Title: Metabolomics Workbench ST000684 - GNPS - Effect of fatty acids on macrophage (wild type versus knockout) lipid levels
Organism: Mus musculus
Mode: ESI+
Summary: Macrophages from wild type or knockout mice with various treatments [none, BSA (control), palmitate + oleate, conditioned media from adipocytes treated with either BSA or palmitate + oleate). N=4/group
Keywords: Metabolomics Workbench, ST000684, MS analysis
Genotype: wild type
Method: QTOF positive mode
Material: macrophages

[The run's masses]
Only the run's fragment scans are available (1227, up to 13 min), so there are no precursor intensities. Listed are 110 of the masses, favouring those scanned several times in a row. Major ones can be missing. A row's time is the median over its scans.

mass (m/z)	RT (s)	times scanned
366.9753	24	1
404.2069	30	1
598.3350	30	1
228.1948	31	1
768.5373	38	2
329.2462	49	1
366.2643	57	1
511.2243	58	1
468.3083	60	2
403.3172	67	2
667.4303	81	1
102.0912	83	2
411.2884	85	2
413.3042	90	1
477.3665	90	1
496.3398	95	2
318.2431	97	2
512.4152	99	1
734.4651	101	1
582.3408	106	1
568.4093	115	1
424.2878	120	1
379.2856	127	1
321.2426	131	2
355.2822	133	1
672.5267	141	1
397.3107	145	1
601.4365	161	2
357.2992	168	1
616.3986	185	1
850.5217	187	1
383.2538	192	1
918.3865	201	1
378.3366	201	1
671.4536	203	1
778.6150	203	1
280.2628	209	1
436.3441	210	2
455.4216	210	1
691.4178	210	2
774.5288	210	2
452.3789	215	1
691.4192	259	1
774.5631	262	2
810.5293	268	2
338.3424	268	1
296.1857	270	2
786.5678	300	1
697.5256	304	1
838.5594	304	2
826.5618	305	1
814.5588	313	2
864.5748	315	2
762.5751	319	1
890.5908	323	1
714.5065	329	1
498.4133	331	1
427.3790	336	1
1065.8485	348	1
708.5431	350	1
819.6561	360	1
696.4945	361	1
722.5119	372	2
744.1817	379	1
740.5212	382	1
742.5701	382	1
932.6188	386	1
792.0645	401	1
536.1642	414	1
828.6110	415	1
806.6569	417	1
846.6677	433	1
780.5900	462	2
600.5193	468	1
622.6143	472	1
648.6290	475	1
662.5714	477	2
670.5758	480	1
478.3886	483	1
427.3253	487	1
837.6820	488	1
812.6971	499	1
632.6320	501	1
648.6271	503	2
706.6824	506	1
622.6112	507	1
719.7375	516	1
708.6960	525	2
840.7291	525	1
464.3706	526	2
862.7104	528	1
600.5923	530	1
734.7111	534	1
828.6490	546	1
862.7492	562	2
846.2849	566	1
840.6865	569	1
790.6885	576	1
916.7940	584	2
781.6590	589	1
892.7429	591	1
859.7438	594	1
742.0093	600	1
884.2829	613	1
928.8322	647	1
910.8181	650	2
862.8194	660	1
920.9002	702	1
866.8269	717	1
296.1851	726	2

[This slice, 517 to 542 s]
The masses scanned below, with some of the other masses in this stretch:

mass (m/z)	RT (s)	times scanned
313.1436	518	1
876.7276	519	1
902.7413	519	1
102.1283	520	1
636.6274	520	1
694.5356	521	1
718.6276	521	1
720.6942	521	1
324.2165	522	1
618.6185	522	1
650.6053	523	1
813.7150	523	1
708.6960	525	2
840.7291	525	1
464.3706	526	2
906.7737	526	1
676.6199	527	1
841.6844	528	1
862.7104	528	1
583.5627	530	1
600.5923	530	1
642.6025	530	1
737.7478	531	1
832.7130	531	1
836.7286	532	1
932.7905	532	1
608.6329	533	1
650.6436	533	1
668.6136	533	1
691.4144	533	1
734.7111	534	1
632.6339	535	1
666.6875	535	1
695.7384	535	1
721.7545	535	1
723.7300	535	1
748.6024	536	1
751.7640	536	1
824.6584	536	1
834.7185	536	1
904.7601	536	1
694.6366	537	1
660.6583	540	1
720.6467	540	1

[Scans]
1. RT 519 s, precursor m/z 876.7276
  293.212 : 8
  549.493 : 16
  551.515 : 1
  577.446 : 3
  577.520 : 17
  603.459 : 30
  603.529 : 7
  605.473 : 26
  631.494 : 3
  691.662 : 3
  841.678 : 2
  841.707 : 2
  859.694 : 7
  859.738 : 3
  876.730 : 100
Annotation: Ion formula C53H98NO8+; adduct and structure open. Estimated probability 0.99. Likely class: Glycerolipids.
Peak formulas, by exact mass:
- 876.730 C53H98NO8+ precursor
- 691.662 C45H87O4+
- 631.494 C39H67O6+
- 605.473 C37H65O6+
- 603.459 C37H63O6+
- 577.520 C37H69O4+
- 577.446 C35H61O6+
- 293.212 C18H29O3+

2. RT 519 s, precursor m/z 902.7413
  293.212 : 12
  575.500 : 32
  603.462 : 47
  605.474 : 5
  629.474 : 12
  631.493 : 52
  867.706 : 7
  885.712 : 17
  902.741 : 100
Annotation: Ion formula probably C55H100NO8+.
Peak formulas, by exact mass:
- 902.741 C55H100NO8+ precursor
- 885.712 C55H97O8+
- 867.706 C55H95O7+
- 631.493 C39H67O6+
- 629.474 C39H65O6+
- 605.474 C37H65O6+
- 603.462 C37H63O6+
- 575.500 C37H67O4+
- 293.212 C18H29O3+

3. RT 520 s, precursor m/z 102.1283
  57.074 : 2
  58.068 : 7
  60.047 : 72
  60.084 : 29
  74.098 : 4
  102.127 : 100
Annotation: Ion formula probably C6H16N+. Possibly formed in the source.

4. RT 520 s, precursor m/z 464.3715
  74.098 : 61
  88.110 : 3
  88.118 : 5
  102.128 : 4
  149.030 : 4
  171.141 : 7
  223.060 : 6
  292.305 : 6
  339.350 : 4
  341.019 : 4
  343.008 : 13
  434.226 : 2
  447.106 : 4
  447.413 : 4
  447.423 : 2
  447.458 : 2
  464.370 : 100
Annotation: Ion formula probably C28H50NO4+. A better scan would help confirm this.

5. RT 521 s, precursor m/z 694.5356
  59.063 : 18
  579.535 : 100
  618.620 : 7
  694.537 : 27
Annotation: Ion formula probably C37H77NO8P+. A better scan would help confirm this.

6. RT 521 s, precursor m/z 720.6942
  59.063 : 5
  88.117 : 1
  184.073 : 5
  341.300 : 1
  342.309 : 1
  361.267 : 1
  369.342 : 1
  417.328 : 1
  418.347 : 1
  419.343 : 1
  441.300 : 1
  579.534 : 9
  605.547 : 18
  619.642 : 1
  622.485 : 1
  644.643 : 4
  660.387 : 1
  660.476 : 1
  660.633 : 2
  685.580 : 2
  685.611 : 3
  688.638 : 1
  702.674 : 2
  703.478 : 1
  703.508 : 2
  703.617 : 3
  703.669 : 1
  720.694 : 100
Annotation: Formula candidates: C45H90N3O3+ 0.29. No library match.

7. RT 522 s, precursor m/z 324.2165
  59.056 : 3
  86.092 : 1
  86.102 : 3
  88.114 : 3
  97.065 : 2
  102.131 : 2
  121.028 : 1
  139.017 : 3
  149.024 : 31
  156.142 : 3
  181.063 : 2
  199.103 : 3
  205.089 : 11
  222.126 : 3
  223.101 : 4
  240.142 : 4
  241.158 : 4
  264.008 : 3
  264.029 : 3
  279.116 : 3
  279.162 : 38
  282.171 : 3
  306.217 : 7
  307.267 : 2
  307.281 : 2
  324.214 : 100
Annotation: Ion formula probably C18H30NO4+. A better scan would help confirm this.

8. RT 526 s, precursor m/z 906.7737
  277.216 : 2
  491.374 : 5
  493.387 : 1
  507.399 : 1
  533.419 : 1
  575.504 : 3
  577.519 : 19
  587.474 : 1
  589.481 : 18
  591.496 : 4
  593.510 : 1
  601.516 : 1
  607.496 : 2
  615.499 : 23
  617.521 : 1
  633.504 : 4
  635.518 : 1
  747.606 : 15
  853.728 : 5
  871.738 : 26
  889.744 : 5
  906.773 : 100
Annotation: Ion formula C55H104NO8+; adduct and structure open. Estimated probability 0.99.
Peak formulas, by exact mass:
- 906.773 C55H104NO8+ precursor
- 889.744 C55H101O8+
- 871.738 C55H99O7+
- 853.728 C55H97O6+
- 747.606 C45H81NO7+•
- 633.504 C39H69O6+
- 607.496 C37H67O6+
- 591.496 C37H67O5+
- 589.481 C37H65O5+
- 577.519 C37H69O4+
- 575.504 C37H67O4+
- 491.374 C30H51O5+
- 277.216 C18H29O2+

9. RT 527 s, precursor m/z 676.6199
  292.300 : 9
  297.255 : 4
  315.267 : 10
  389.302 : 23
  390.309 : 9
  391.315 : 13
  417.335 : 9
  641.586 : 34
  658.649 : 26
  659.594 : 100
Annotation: Ion formula probably C43H82NO4+.
Peak formulas, by exact mass:
- 659.594 C43H79O4+
- 641.586 C43H77O3+
- 315.267 C22H35O+
- 292.300 C20H38N+

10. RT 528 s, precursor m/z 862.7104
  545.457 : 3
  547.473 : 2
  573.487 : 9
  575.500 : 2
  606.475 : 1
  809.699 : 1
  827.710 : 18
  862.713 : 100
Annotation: Ion formula C50H97NNaO8+; adduct and structure open. Another ion of the same compound would help confirm this.

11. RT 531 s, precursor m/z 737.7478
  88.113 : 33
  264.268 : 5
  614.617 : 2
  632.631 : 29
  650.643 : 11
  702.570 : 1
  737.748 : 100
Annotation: Fragments with one fitting formula: 88.113 C5H14N+. Formula candidates: C47H97N2O3+ 0.40. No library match.

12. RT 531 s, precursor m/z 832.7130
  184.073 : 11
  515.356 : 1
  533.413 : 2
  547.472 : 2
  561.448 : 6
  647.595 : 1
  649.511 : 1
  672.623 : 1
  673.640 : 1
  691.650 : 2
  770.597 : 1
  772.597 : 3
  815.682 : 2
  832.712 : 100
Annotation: Level 3: PC O-40:0 | C48H98NO7P | [M+H]+.
Peak formulas, by exact mass:
- 832.712 C48H99NO7P+ precursor
- 815.682 C48H96O7P+
- 184.073 C5H15NO4P+

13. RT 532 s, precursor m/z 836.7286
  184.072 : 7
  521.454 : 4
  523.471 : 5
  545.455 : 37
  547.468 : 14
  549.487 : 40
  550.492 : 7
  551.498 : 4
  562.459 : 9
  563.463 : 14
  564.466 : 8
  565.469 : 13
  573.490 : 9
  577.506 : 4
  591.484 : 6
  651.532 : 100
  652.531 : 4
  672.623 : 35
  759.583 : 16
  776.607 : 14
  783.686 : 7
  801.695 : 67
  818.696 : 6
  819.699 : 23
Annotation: Losses from the precursor: NH3 to 819.699, H2O + NH3 to 801.695. No formula scored well. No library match.

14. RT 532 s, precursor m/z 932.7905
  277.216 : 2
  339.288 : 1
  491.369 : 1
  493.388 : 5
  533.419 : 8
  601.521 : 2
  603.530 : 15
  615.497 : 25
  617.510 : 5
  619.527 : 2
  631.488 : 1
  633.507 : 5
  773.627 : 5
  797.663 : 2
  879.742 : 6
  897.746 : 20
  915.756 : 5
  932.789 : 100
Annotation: Ion formula C57H106NO8+; adduct and structure open. Estimated probability 1.00.
Peak formulas, by exact mass:
- 932.789 C57H106NO8+ precursor
- 879.742 C57H99O6+
- 773.627 C48H85O7+
- 633.507 C39H69O6+
- 619.527 C39H71O5+
- 617.510 C39H69O5+
- 615.497 C39H67O5+
- 603.530 C39H71O4+
- 601.521 C39H69O4+
- 533.419 C33H57O5+
- 493.388 C30H53O5+
- 339.288 C21H39O3+
- 277.216 C18H29O2+

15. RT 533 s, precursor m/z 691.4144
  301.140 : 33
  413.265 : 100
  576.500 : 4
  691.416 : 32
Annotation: Ion formula probably C40H60NaO8+. A better scan would help confirm this. Estimated probability 0.59.
Peak formulas, by exact mass:
- 691.416 C40H60NaO8+ precursor
- 301.140 C16H22NaO4+

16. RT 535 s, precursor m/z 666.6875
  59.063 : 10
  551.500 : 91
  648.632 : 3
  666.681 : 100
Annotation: Reads as inorganic or metal-containing ion. A better scan would help confirm this. Estimated probability 0.78.

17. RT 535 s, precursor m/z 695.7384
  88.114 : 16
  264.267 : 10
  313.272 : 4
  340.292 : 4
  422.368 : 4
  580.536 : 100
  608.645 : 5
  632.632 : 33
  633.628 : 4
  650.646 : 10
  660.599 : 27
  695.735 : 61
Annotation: Reads as inorganic or metal-containing ion. Estimated probability 0.80.

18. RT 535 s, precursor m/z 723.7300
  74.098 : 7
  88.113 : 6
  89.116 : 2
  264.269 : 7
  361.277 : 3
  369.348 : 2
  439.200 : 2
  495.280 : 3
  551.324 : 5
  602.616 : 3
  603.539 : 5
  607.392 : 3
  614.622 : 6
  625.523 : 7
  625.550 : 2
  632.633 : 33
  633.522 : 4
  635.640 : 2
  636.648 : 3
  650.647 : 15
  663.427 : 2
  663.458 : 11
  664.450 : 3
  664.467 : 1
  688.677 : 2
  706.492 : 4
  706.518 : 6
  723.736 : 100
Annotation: Fragments with one fitting formula: 88.113 C5H14N+, 74.098 C4H12N+. No formula scored well. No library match.

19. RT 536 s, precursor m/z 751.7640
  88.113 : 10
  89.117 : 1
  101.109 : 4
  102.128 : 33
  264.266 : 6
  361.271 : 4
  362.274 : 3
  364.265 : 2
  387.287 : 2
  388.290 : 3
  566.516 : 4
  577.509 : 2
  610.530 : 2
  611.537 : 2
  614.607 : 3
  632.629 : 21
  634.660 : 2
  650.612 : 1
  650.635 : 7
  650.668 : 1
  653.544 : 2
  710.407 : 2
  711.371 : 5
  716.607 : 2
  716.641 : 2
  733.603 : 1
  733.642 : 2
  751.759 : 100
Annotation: Fragments with one fitting formula: 102.128 C6H16N+, 88.113 C5H14N+. Formula candidates: C48H99N2O3+ 0.17. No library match.

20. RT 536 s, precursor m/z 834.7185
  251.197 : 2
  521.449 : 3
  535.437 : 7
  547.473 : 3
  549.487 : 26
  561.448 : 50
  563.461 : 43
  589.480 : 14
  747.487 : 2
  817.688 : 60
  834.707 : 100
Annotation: Ion formula probably C51H96NO7+.
Peak formulas, by exact mass:
- 817.688 C51H93O7+
- 589.480 C37H65O5+
- 561.448 C35H61O5+
- 549.487 C35H65O4+
- 547.473 C35H63O4+
- 535.437 C33H59O5+

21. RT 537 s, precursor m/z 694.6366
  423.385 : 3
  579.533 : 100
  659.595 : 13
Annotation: Likely formula C43H80O5 ([M+NH4]+, ion C43H84NO5+). Estimated probability 0.82. Likely class: Glycerolipids. A better scan would help confirm this.
Peak formulas, by exact mass:
- 659.595 C43H79O4+
- 579.533 C37H71O4+

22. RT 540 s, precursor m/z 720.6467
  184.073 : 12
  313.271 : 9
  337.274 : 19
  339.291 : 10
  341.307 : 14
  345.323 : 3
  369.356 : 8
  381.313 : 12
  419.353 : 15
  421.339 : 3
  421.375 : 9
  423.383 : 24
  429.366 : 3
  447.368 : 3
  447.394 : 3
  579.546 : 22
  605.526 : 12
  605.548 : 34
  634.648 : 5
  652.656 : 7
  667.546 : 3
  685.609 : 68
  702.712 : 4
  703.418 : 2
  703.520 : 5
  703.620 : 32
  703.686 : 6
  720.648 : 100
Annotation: diacylglycerol; DG 42:3; C45H82O5; [M+NH4]+.
Peak formulas, by exact mass:
- 720.648 C45H86NO5+ precursor
- 703.620 C45H83O5+
- 685.609 C45H81O4+
- 634.648 C42H84NO2+
- 605.548 C39H73O4+
- 423.383 C27H51O3+
- 419.353 C27H47O3+
- 381.313 C27H41O+
- 337.274 C21H37O3+
- 313.271 C19H37O3+

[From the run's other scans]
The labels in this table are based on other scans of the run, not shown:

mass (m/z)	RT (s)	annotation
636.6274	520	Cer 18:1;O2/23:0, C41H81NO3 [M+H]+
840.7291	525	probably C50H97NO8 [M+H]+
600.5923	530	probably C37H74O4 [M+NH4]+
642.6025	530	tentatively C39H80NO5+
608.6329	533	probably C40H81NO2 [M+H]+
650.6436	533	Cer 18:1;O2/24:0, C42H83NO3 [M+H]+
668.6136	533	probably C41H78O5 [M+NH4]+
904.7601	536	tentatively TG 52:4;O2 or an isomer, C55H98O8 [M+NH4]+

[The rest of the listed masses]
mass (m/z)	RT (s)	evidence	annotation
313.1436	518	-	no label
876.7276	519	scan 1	C53H98NO8+
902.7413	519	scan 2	tentatively C55H100NO8+
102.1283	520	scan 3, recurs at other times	tentatively C6H16N+ (perhaps background, or a peak's tail)
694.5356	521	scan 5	tentatively C37H77NO8P+
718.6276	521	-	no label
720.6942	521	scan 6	no label
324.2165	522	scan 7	tentatively C18H30NO4+
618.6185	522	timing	probably [M+H-H2O]+ of the molecule that gives 636.6274 (Cer 18:1;O2/23:0)
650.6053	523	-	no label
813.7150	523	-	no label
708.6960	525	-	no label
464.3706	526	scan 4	tentatively C28H50NO4+
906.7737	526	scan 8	C55H104NO8+
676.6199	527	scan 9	tentatively C43H82NO4+
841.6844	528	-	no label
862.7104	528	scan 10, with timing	probably [M+Na]+ of the molecule that gives 840.7291 (C50H97NO8)
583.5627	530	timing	probably [M+H]+ of the molecule that gives 600.5923 (C37H74O4)
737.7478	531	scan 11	no label
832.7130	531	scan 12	PC O-40:0, C48H98NO7P [M+H]+
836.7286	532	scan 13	no label
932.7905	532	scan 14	C57H106NO8+
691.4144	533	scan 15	tentatively C40H60NaO8+
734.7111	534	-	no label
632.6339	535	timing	probably [M+H-H2O]+ of the molecule that gives 650.6436 (Cer 18:1;O2/24:0)
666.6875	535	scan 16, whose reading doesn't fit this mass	no label
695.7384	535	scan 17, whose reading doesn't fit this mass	no label
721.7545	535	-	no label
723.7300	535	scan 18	no label
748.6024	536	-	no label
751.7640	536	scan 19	no label
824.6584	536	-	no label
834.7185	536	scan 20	tentatively C51H96NO7+
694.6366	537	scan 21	probably C43H80O5 [M+NH4]+
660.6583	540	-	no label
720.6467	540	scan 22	DG 42:3, C45H82O5 [M+NH4]+

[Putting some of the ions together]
- At 520 s, 2 masses probably come from one molecule, Cer 18:1;O2/23:0 (C41H81NO3): 636.6274 [M+H]+ and 618.6185 [M+H-H2O]+.
- At 525 s, 2 masses probably come from one molecule, C50H97NO8: 840.7291 [M+H]+ and 862.7104 [M+Na]+.
- At 530 s, 2 masses probably come from one molecule, C37H74O4: 600.5923 [M+NH4]+ and 583.5627 [M+H]+.
- At 533 s, 2 masses probably come from one molecule, Cer 18:1;O2/24:0 (C42H83NO3): 650.6436 [M+H]+ and 632.6339 [M+H-H2O]+.